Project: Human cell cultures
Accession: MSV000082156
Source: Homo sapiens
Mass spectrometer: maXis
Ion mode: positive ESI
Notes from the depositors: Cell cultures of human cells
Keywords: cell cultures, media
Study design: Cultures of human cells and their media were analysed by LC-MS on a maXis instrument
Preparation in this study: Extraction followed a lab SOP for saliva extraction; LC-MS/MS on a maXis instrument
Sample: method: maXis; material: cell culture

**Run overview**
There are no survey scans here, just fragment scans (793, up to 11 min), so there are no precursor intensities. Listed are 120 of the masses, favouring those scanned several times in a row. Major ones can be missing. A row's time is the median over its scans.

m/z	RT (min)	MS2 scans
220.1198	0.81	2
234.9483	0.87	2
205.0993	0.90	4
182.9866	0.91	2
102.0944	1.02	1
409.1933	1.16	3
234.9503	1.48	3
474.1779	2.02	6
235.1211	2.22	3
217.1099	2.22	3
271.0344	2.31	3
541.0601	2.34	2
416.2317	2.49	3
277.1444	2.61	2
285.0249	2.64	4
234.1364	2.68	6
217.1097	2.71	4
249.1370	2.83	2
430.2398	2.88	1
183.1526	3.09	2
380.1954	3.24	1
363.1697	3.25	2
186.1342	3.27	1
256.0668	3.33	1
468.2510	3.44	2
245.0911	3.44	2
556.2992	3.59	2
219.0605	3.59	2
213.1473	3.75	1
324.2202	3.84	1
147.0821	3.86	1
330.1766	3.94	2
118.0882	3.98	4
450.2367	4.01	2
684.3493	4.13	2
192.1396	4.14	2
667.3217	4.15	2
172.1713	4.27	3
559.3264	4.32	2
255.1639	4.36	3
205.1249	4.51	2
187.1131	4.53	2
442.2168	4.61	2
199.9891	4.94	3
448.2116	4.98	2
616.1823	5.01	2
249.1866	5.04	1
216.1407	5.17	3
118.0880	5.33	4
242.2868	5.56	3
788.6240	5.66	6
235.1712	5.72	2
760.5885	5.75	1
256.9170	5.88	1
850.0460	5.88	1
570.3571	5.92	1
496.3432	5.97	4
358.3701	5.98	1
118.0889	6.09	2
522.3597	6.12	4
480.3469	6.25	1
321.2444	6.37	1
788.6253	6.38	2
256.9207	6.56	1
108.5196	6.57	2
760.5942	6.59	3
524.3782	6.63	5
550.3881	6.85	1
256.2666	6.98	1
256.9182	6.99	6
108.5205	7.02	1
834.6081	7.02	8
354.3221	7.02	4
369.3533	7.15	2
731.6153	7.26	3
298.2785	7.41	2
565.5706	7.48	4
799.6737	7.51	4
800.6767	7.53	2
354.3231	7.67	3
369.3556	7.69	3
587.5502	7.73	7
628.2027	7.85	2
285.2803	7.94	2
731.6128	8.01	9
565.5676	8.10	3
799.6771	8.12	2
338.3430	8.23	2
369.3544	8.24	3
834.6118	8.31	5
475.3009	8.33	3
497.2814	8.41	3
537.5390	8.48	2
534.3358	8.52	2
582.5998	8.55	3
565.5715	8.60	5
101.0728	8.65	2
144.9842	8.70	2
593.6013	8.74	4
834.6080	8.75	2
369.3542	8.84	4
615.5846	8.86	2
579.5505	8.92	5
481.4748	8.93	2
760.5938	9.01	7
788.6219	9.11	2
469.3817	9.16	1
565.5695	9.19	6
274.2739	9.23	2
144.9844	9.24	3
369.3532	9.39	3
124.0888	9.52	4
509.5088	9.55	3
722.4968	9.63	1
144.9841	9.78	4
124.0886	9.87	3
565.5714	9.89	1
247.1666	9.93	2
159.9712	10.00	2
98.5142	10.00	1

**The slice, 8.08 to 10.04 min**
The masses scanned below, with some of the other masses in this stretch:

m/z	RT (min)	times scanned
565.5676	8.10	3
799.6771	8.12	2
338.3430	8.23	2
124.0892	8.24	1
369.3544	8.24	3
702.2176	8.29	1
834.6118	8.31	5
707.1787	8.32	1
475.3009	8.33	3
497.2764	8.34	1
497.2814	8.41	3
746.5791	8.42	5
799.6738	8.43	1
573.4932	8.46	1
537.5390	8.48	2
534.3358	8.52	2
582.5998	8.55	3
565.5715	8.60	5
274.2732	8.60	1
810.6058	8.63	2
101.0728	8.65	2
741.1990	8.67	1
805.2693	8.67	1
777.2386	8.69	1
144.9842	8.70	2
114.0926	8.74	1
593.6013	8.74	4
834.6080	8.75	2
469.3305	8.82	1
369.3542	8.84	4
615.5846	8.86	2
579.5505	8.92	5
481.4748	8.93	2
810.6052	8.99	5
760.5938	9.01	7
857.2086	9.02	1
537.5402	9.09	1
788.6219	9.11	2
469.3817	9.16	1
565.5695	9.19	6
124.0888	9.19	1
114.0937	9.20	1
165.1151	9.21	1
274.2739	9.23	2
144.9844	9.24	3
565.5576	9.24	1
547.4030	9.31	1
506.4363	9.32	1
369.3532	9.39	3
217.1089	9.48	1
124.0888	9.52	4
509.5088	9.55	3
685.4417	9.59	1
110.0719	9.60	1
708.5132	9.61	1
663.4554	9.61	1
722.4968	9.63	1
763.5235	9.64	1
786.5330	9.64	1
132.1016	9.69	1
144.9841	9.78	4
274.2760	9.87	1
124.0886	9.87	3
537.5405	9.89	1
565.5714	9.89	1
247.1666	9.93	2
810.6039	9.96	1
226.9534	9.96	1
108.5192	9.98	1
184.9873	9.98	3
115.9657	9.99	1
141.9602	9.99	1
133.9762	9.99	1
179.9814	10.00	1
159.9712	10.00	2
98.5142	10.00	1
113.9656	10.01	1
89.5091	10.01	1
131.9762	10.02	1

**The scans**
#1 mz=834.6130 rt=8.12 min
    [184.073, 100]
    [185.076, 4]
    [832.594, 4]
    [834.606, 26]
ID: [M+H]+ of PC 40:6, C48H84NO8P. (p = 0.92).
Peak formulas, by exact mass: 184.073 C5H15NO4P+; 834.606 C48H85NO8P+ precursor

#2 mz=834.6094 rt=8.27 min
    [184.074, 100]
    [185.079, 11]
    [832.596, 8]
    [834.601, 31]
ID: Lipid: PC 40:6 (C48H84NO8P, [M+H]+).
Peak formulas, by exact mass: 184.074 C5H15NO4P+; 834.601 C48H85NO8P+ precursor

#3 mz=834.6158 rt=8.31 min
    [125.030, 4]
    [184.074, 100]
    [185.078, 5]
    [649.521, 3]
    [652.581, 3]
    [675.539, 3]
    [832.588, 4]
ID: Probably PC 40:6, C48H84NO8P, as [M+H]+. This scan alone may not settle the call. (p = 0.84).
Peak formulas, by exact mass: 184.074 C5H15NO4P+

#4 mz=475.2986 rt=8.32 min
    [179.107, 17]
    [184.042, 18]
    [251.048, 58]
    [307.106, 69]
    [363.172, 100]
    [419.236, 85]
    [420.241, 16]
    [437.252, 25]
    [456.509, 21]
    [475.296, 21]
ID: [M+H]+ of C28H43O4P; best candidate, uncertain: bis(2,4-ditert-butylphenyl) hydrogen phosphate, CC(C)(C)c1ccc(OP(=O)(O)Oc2ccc(C(C)(C)C)cc2C(C)(C)C)c(C(C)(C)C)c1. (p = 0.53). Likely class: Organic phosphoric acids and derivatives. This scan alone may not settle the call.
Candidates for C28H43O4P [M+H]+, with the chance of each: 0.53 bis(2,4-ditert-butylphenyl) hydrogen phosphate, CC(C)(C)c1ccc(OP(=O)(O)Oc2ccc(C(C)(C)C)cc2C(C)(C)C)c(C(C)(C)C)c1; 0.47 something else
Peak formulas, by exact mass: 363.172 C20H28O4P+; 419.236 C24H36O4P+ (loss of C4H8); 475.296 C28H44O4P+ precursor

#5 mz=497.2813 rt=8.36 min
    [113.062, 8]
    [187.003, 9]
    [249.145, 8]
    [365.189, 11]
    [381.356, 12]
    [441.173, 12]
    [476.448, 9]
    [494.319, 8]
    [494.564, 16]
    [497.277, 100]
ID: Elutes with scan 4, and the two masses fit one molecule, C28H43O4P, as [M+H]+ there and [M+Na]+ here. The ion is then C28H43NaO4P+.

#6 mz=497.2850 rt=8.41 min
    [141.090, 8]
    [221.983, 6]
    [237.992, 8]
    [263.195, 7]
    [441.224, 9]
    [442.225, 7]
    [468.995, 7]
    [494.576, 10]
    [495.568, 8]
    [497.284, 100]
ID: Elutes with scan 4, and together they fit one molecule, C28H43O4P, as [M+H]+ there and [M+Na]+ here. That would make the ion C28H43NaO4P+.

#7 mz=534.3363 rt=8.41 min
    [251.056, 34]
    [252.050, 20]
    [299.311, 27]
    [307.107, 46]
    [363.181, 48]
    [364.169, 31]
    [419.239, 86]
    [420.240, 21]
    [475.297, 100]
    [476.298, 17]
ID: Ion formula probably C30H49NO5P+. This scan alone may not settle the call. (p = 0.85).
Peak formulas, by exact mass: 307.107 C16H20O4P+; 364.169 C19H27NO4P+; 475.297 C28H44O4P+ (loss of C2H5NO)

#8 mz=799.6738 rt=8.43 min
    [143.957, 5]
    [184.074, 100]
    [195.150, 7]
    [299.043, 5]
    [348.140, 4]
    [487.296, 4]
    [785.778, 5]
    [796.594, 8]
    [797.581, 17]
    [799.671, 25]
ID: sphingomyelin; SM 41:2;O2; C46H91N2O6P; [M+H]+. Only the total of carbons and double bonds is known.
Peak formulas, by exact mass: 184.074 C5H15NO4P+; 799.671 C46H92N2O6P+ precursor

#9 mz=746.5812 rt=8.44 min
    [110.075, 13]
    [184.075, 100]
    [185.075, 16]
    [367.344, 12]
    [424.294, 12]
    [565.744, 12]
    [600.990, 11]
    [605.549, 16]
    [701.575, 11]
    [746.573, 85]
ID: Likely formula C41H80NO8P ([M+H]+, ion C41H81NO8P+). (p = 0.72). Likely class: Glycerophospholipids.
Peak formulas, by exact mass: 605.549 C39H73O4+; 746.573 C41H81NO8P+ precursor

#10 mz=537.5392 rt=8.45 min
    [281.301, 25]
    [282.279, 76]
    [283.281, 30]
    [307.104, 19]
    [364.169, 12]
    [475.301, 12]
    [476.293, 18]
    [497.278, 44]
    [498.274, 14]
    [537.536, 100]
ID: Ion formula probably C34H69N2O2+. Some main peaks are unassigned, so the spectrum may be mixed.

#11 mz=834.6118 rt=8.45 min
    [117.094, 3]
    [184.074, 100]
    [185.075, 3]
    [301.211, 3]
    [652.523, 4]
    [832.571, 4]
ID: Probably PC 40:6, C48H84NO8P, as [M+H]+. (p = 0.78).
Peak formulas, by exact mass: 184.074 C5H15NO4P+

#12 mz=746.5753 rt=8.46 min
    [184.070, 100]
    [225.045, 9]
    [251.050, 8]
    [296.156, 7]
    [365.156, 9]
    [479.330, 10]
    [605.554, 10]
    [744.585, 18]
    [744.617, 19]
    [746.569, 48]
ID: Ion formula C41H81NO8P+; adduct and structure open.

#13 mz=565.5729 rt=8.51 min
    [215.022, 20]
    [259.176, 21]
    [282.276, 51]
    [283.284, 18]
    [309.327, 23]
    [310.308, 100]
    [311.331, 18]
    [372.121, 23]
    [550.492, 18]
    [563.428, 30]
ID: Ion formula C36H73N2O2+; adduct and structure open. This scan alone may not settle the call.

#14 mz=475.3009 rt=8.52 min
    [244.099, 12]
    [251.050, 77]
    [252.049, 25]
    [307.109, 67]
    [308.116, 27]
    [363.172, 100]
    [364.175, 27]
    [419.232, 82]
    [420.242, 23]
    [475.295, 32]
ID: Likely formula C28H43O4P ([M+H]+, ion C28H44O4P+). (p = 0.88). Likely class: Organic phosphoric acids and derivatives.
Peak formulas, by exact mass: 307.109 C16H20O4P+; 363.172 C20H28O4P+; 419.232 C24H36O4P+ (loss of C4H8); 475.295 C28H44O4P+ precursor

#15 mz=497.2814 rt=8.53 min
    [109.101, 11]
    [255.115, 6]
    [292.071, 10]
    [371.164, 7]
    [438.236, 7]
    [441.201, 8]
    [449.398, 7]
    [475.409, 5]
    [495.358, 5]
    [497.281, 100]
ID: This mass peaks at the same time as that of scan 4, and together they fit one molecule, C28H43O4P, as [M+H]+ there and [M+Na]+ here. The ion is then C28H43NaO4P+.

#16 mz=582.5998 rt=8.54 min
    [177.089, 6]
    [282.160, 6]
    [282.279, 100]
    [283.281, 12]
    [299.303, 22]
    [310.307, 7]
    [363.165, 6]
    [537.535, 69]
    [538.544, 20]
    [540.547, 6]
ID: Tentatively N-[2-(hexadecanoylamino)ethyl]octadecanamide, CCCCCCCCCCCCCCCCCC(=O)NCCNC(=O)CCCCCCCCCCCCCCC or a related isomer (C36H72N2O2, [M+NH4]+). (p = 0.65).
Peak formulas, by exact mass: 282.279 C18H36NO+; 537.535 C34H69N2O2+ (loss of C2H7N); 540.547 C33H70N3O2+ (loss of C3H6)

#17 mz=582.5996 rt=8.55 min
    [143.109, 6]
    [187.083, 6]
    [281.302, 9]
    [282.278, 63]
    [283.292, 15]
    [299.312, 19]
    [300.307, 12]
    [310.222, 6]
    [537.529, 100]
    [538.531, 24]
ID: Ion formula probably C36H76N3O2+. This scan alone may not settle the call. Some main peaks are unassigned, so the spectrum may be mixed.

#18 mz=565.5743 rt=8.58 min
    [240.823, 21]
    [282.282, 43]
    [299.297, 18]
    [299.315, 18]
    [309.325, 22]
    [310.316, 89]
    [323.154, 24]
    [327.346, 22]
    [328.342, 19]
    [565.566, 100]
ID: Ion formula C36H73N2O2+; adduct and structure open. This scan alone may not settle the call.

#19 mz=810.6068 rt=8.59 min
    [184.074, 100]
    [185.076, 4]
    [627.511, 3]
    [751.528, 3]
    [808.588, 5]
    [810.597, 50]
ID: [M+H]+ of PC 38:4, C46H84NO8P. (p = 0.95).
Peak formulas, by exact mass: 184.074 C5H15NO4P+; 810.597 C46H85NO8P+ precursor

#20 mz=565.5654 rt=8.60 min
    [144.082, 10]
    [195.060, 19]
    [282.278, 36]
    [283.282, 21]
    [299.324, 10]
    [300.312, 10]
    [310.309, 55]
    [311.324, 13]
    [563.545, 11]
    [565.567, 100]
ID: Ion formula C36H73N2O2+; adduct and structure open. This scan alone may not settle the call.

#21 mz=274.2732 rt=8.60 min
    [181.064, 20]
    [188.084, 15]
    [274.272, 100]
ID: Ion formula probably C16H36NO2+. This scan alone may not settle the call.

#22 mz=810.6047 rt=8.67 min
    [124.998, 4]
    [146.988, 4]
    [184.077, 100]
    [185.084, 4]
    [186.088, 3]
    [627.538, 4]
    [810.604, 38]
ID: phosphatidylcholine; PC 38:4; C46H84NO8P; [M+H]+.
Peak formulas, by exact mass: 184.077 C12H10NO+; 810.604 C46H85NO8P+ precursor

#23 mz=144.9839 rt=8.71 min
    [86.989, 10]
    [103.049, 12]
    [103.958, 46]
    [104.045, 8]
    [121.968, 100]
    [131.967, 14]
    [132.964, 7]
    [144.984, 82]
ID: Ion formula probably C5H2N2NaS+. This scan alone may not settle the call. Some main peaks are unassigned, so the spectrum may be mixed.

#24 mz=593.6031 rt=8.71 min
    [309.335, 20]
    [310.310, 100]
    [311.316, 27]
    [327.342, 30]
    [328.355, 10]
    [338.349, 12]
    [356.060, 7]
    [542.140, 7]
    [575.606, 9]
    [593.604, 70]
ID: Ion formula probably C38H77N2O2+.

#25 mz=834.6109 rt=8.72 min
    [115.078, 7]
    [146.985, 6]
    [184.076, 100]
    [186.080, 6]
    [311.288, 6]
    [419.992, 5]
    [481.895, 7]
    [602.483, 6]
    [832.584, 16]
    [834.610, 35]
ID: Probably PC 40:6, C48H84NO8P, as [M+H]+. (p = 0.75).
Peak formulas, by exact mass: 146.985 C4H4O4P+; 602.483 C37H64NO5+; 834.610 C48H85NO8P+ precursor

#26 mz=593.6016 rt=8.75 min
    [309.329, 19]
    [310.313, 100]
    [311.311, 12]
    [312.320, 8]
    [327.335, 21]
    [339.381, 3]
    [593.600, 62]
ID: Ion formula probably C38H77N2O2+. This scan alone may not settle the call. (p = 0.71).
Candidates for C38H76N2O2 [M+H]+, with the chance of each: 0.24 CCCCCCCCCCCCCCCCCC(=O)NCCNC(=O)CCCCCCCCCCCCCCCCC; 0.09 CC(C)CCCCCCCCCCCCCCC(=O)NCCNC(=O)CCCCCCCCCCCCCCC(C)C; 0.67 something else
Peak formulas, by exact mass: 309.329 C20H41N2+; 310.313 C20H40NO+; 593.600 C38H77N2O2+ precursor

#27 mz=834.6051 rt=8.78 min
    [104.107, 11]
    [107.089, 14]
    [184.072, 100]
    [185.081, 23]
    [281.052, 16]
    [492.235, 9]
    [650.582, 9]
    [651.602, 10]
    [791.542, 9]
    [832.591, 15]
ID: phosphatidylcholine; PC 40:6; C48H84NO8P; [M+H]+.
Peak formulas, by exact mass: 104.107 C5H14NO+; 184.072 C5H15NO4P+; 185.081 C9H13O4+

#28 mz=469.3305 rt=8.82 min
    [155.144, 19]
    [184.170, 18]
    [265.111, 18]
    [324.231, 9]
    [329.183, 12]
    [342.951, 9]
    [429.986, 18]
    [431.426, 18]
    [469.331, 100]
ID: Ion formula C28H46NaO4+; adduct and structure open. Another ion of the same compound would help confirm this.

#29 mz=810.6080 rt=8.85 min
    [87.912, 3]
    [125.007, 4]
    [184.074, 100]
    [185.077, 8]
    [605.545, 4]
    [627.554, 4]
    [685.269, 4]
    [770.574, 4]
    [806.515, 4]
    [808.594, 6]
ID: Fragments are those of a phosphatidylcholine. Mass fits PC 38:4, C46H84NO8P, as [M+H]+.
Peak formulas, by exact mass: 184.074 C5H15NO4P+; 770.574 C43H81NO8P+ (loss of C3H4)

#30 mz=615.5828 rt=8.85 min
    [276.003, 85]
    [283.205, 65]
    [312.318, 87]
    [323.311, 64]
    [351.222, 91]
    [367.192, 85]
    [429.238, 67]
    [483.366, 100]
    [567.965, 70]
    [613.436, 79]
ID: Ion formula probably C38H76N2NaO2+. Another ion of the same compound would help confirm this.

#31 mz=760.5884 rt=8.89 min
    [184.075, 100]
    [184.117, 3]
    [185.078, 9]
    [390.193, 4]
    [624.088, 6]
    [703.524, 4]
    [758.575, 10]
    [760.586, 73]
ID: Level 3: PC 34:1 | C42H82NO8P | [M+H]+.

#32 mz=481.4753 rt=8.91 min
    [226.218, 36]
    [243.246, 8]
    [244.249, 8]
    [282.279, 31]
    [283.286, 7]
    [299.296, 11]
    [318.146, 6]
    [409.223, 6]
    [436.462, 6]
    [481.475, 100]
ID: Likely formula C30H60N2O2 ([M+H]+, ion C30H61N2O2+). This scan alone may not settle the call. (p = 0.86).
Candidates for C30H60N2O2 [M+H]+, with the chance of each: 0.15 CCCCCCCCCCCCCCCC(=O)NCCNC(=O)CCCCCCCCCCC (in silico); 0.85 something else
Peak formulas, by exact mass: 226.218 C14H28NO+; 243.246 C14H31N2O+; 282.279 C18H36NO+; 299.296 C19H39O2+; 481.475 C30H61N2O2+ precursor

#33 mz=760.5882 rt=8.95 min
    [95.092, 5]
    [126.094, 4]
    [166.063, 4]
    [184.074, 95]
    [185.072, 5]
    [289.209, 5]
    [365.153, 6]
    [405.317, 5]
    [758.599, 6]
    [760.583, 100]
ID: Level 3: PC 34:1 | C42H82NO8P | [M+H]+. Sum composition; the individual chains are not resolved.
Peak formulas, by exact mass: 166.063 C5H13NO3P+; 184.074 C5H15NO4P+; 760.583 C42H83NO8P+ precursor

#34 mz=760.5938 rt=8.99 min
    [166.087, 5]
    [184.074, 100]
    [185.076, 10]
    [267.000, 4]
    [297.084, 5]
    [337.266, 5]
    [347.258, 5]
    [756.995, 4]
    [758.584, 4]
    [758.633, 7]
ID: PC 34:1, C42H82NO8P, [M+H]+; phosphatidylcholine by its class-specific fragments.
Peak formulas, by exact mass: 166.087 C9H12NO2+; 184.074 C5H15NO4P+; 347.258 C22H35O3+

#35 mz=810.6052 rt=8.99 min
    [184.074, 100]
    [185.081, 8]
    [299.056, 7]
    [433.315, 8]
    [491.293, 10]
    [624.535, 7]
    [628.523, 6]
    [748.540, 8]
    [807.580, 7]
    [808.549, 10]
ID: PC 38:4, C46H84NO8P, [M+H]+; phosphatidylcholine by its class-specific fragments.
Peak formulas, by exact mass: 184.074 C5H15NO4P+; 185.081 C9H13O4+

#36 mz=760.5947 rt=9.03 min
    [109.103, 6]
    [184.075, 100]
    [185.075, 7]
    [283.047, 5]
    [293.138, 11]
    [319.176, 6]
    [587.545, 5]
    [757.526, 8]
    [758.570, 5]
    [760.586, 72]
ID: Level 3: PC 34:1 | C42H82NO8P | [M+H]+.
Peak formulas, by exact mass: 109.103 C8H13+; 293.138 C16H21O5+; 587.545 C39H71O3+; 760.586 C42H83NO8P+ precursor

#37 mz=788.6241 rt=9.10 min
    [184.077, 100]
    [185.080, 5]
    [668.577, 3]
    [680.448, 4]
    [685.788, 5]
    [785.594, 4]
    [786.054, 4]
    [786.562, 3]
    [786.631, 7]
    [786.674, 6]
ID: [M+H]+ of PC 36:1, C44H86NO8P (rule-based lipid annotation).
Peak formulas, by exact mass: 184.077 C12H10NO+

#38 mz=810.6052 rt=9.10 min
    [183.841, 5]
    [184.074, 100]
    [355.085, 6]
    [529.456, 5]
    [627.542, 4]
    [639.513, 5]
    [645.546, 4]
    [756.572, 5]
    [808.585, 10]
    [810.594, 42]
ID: Ion formula C44H86NNaO8P+; adduct and structure open. (p = 0.97) Likely class: Glycerophospholipids. Another ion of the same compound would help confirm this.

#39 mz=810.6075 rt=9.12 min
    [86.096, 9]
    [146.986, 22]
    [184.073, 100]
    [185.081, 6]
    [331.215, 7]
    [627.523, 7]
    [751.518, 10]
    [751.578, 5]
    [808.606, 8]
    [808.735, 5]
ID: Ion formula C44H86NNaO8P+; adduct and structure open. (p = 0.95).
Peak formulas, by exact mass: 86.096 C5H12N+; 146.986 C4H4O4P+

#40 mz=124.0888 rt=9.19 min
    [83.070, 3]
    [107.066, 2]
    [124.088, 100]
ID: Ion formula C6H10N3+; adduct and structure open. This scan alone may not settle the call.

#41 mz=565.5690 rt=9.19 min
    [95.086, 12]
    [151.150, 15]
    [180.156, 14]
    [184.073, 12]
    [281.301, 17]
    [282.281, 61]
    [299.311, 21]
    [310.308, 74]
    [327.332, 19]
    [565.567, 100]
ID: Ion formula C36H73N2O2+; adduct and structure open. This scan alone may not settle the call.

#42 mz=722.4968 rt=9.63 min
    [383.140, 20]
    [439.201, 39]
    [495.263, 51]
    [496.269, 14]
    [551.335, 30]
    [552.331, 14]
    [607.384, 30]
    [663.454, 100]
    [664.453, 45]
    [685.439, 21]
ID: Ion formula probably C44H69NO5P+. (p = 0.58).
Peak formulas, by exact mass: 383.140 C22H24O4P+; 439.201 C26H32O4P+; 495.263 C30H40O4P+; 551.335 C34H48O4P+; 552.331 C33H47NO4P+; 663.454 C42H64O4P+ (loss of C2H5NO); 664.453 C41H63NO4P+ (loss of C3H6O)

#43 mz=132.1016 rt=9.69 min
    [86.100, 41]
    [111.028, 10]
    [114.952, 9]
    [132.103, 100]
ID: Ion formula probably C6H14NO2+.

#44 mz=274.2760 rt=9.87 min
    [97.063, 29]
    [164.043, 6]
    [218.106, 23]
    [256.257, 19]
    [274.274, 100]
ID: Ion formula probably C16H36NO2+.

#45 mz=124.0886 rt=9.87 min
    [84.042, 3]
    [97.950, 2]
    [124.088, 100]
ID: Ion formula probably C6H10N3+. This scan alone may not settle the call.

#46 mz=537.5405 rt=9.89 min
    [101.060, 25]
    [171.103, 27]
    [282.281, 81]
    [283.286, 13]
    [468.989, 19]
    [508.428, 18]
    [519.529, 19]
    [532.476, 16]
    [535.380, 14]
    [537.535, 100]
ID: Tentatively N-[2-(hexadecanoylamino)ethyl]hexadecanamide, CCCCCCCCCCCCCCCC(=O)NCCNC(=O)CCCCCCCCCCCCCCC or a related isomer (C34H68N2O2, [M+H]+). (p = 0.59). Likely class: Fatty Acyls. This scan alone may not settle the call.
Peak formulas, by exact mass: 101.060 C5H9O2+; 282.281 C18H36NO+; 519.529 C34H67N2O+ (loss of H2O); 537.535 C34H69N2O2+ precursor

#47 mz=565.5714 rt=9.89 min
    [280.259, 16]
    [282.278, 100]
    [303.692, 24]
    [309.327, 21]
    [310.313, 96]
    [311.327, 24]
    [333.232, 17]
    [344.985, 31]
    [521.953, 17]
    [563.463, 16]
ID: Likely N-[2-(hexadecanoylamino)ethyl]octadecanamide, CCCCCCCCCCCCCCCCCC(=O)NCCNC(=O)CCCCCCCCCCCCCCC or a close isomer (C36H72N2O2, [M+H]+). This scan alone may not settle the call. (p = 0.74).
Peak formulas, by exact mass: 282.278 C18H36NO+; 309.327 C20H41N2+; 310.313 C20H40NO+

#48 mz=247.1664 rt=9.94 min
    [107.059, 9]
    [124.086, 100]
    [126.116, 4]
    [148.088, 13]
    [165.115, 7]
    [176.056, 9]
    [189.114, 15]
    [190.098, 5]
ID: Ion formula probably C12H19N6+. This scan alone may not settle the call.

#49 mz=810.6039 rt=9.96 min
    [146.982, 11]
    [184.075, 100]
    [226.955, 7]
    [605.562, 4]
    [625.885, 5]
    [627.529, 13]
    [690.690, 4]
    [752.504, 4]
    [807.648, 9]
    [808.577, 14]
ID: Probably PC 38:4, C46H84NO8P, as [M+H]+. (p = 0.75)

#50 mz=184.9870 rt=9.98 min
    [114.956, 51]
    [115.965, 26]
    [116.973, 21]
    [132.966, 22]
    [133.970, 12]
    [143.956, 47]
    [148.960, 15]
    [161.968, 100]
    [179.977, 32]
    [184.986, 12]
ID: Likely inorganic or metal-containing ion. (p = 0.80)

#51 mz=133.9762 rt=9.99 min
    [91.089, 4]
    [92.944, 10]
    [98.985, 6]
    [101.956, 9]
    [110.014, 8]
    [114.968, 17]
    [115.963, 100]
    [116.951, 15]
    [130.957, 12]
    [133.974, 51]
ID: Likely inorganic or metal-containing ion. This scan alone may not settle the call. (p = 0.75)

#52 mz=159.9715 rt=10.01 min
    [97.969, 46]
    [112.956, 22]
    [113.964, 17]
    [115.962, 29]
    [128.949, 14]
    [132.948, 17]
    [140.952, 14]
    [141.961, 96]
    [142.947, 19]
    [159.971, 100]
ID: Likely inorganic or metal-containing ion. This scan alone may not settle the call. (p = 0.78)

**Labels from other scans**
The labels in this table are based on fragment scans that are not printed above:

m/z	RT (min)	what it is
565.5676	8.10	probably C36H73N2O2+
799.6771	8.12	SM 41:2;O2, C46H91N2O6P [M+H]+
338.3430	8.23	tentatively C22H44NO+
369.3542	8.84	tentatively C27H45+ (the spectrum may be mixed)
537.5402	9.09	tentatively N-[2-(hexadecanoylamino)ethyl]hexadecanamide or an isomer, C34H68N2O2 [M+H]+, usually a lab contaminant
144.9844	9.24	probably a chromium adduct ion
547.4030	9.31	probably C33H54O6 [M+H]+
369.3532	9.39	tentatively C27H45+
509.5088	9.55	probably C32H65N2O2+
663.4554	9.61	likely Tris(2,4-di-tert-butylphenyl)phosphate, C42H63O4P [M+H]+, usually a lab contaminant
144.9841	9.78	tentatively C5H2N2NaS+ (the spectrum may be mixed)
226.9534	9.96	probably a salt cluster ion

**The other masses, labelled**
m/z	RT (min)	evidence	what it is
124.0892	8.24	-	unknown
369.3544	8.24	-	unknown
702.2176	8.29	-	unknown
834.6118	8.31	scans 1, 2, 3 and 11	PC 40:6, C48H84NO8P [M+H]+
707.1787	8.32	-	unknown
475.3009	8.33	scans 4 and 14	tentatively bis(2,4-ditert-butylphenyl) hydrogen phosphate, C28H43O4P [M+H]+, usually a lab contaminant
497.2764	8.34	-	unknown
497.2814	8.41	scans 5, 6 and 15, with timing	probably [M+Na]+ of the molecule that gives 475.3009 (C28H43O4P), usually a lab contaminant
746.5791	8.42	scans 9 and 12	probably C41H80NO8P [M+H]+
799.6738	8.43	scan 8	SM 41:2;O2, C46H91N2O6P [M+H]+
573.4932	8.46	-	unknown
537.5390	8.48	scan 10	tentatively C34H69N2O2+ (the spectrum may be mixed)
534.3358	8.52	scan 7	tentatively C30H49NO5P+
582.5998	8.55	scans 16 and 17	tentatively N-[2-(hexadecanoylamino)ethyl]octadecanamide or an isomer, C36H72N2O2 [M+NH4]+, usually a lab contaminant
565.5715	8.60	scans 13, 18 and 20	probably C36H73N2O2+
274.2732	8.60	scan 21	tentatively C16H36NO2+
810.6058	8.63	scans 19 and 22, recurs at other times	PC 38:4, C46H84NO8P [M+H]+ (perhaps background, or a peak's tail)
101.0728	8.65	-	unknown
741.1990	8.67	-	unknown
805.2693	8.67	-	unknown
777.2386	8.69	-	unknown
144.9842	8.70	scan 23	tentatively C5H2N2NaS+ (the spectrum may be mixed)
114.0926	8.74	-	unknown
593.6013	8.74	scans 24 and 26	tentatively C38H77N2O2+
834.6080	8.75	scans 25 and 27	likely PC 40:6, C48H84NO8P [M+H]+
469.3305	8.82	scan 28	probably C28H46NaO4+
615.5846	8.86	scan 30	tentatively C38H76N2NaO2+
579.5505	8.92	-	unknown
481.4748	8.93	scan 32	probably C30H60N2O2 [M+H]+
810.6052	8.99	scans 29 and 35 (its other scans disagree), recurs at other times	PC 38:4, C46H84NO8P [M+H]+ (perhaps background, or a peak's tail)
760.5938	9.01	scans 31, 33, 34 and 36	PC 34:1, C42H82NO8P [M+H]+
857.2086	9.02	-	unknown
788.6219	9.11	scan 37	PC 36:1, C44H86NO8P [M+H]+
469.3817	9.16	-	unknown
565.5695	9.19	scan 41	probably C36H73N2O2+
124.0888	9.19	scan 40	probably C6H10N3+
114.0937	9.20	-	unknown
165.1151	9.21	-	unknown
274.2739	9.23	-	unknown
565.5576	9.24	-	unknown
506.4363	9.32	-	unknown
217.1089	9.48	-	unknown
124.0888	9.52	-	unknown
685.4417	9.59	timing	probably [M+Na]+ of the molecule that gives 663.4554 (likely Tris(2,4-di-tert-butylphenyl)phosphate), usually a lab contaminant
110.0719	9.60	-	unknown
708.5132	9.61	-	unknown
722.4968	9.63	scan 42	tentatively C44H69NO5P+
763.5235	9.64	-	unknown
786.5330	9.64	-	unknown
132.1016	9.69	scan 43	tentatively C6H14NO2+
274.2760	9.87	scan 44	tentatively C16H36NO2+
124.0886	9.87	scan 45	tentatively C6H10N3+
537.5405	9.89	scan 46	tentatively N-[2-(hexadecanoylamino)ethyl]hexadecanamide or an isomer, C34H68N2O2 [M+H]+, usually a lab contaminant
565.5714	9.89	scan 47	likely N-[2-(hexadecanoylamino)ethyl]octadecanamide or an isomer, C36H72N2O2 [M+H]+, usually a lab contaminant
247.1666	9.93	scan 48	tentatively C12H19N6+
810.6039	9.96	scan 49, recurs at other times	likely PC 38:4, C46H84NO8P [M+H]+ (perhaps background, or a peak's tail)
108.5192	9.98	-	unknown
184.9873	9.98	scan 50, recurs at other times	probably an inorganic or metal-containing ion (perhaps background, or a peak's tail)
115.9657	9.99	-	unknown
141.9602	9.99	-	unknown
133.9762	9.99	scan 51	probably an inorganic or metal-containing ion
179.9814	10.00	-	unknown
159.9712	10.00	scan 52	probably an inorganic or metal-containing ion
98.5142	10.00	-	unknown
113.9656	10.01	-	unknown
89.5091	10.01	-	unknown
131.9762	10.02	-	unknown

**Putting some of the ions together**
- At 8.33 min, 2 masses probably come from one molecule, tentatively bis(2,4-ditert-butylphenyl) hydrogen phosphate (C28H43O4P), usually a lab contaminant: 475.3009 [M+H]+ and 497.2814 [M+Na]+.
- At 9.61 min, 2 masses probably come from one molecule, likely Tris(2,4-di-tert-butylphenyl)phosphate (C42H63O4P), usually a lab contaminant: 663.4554 [M+H]+ and 685.4417 [M+Na]+.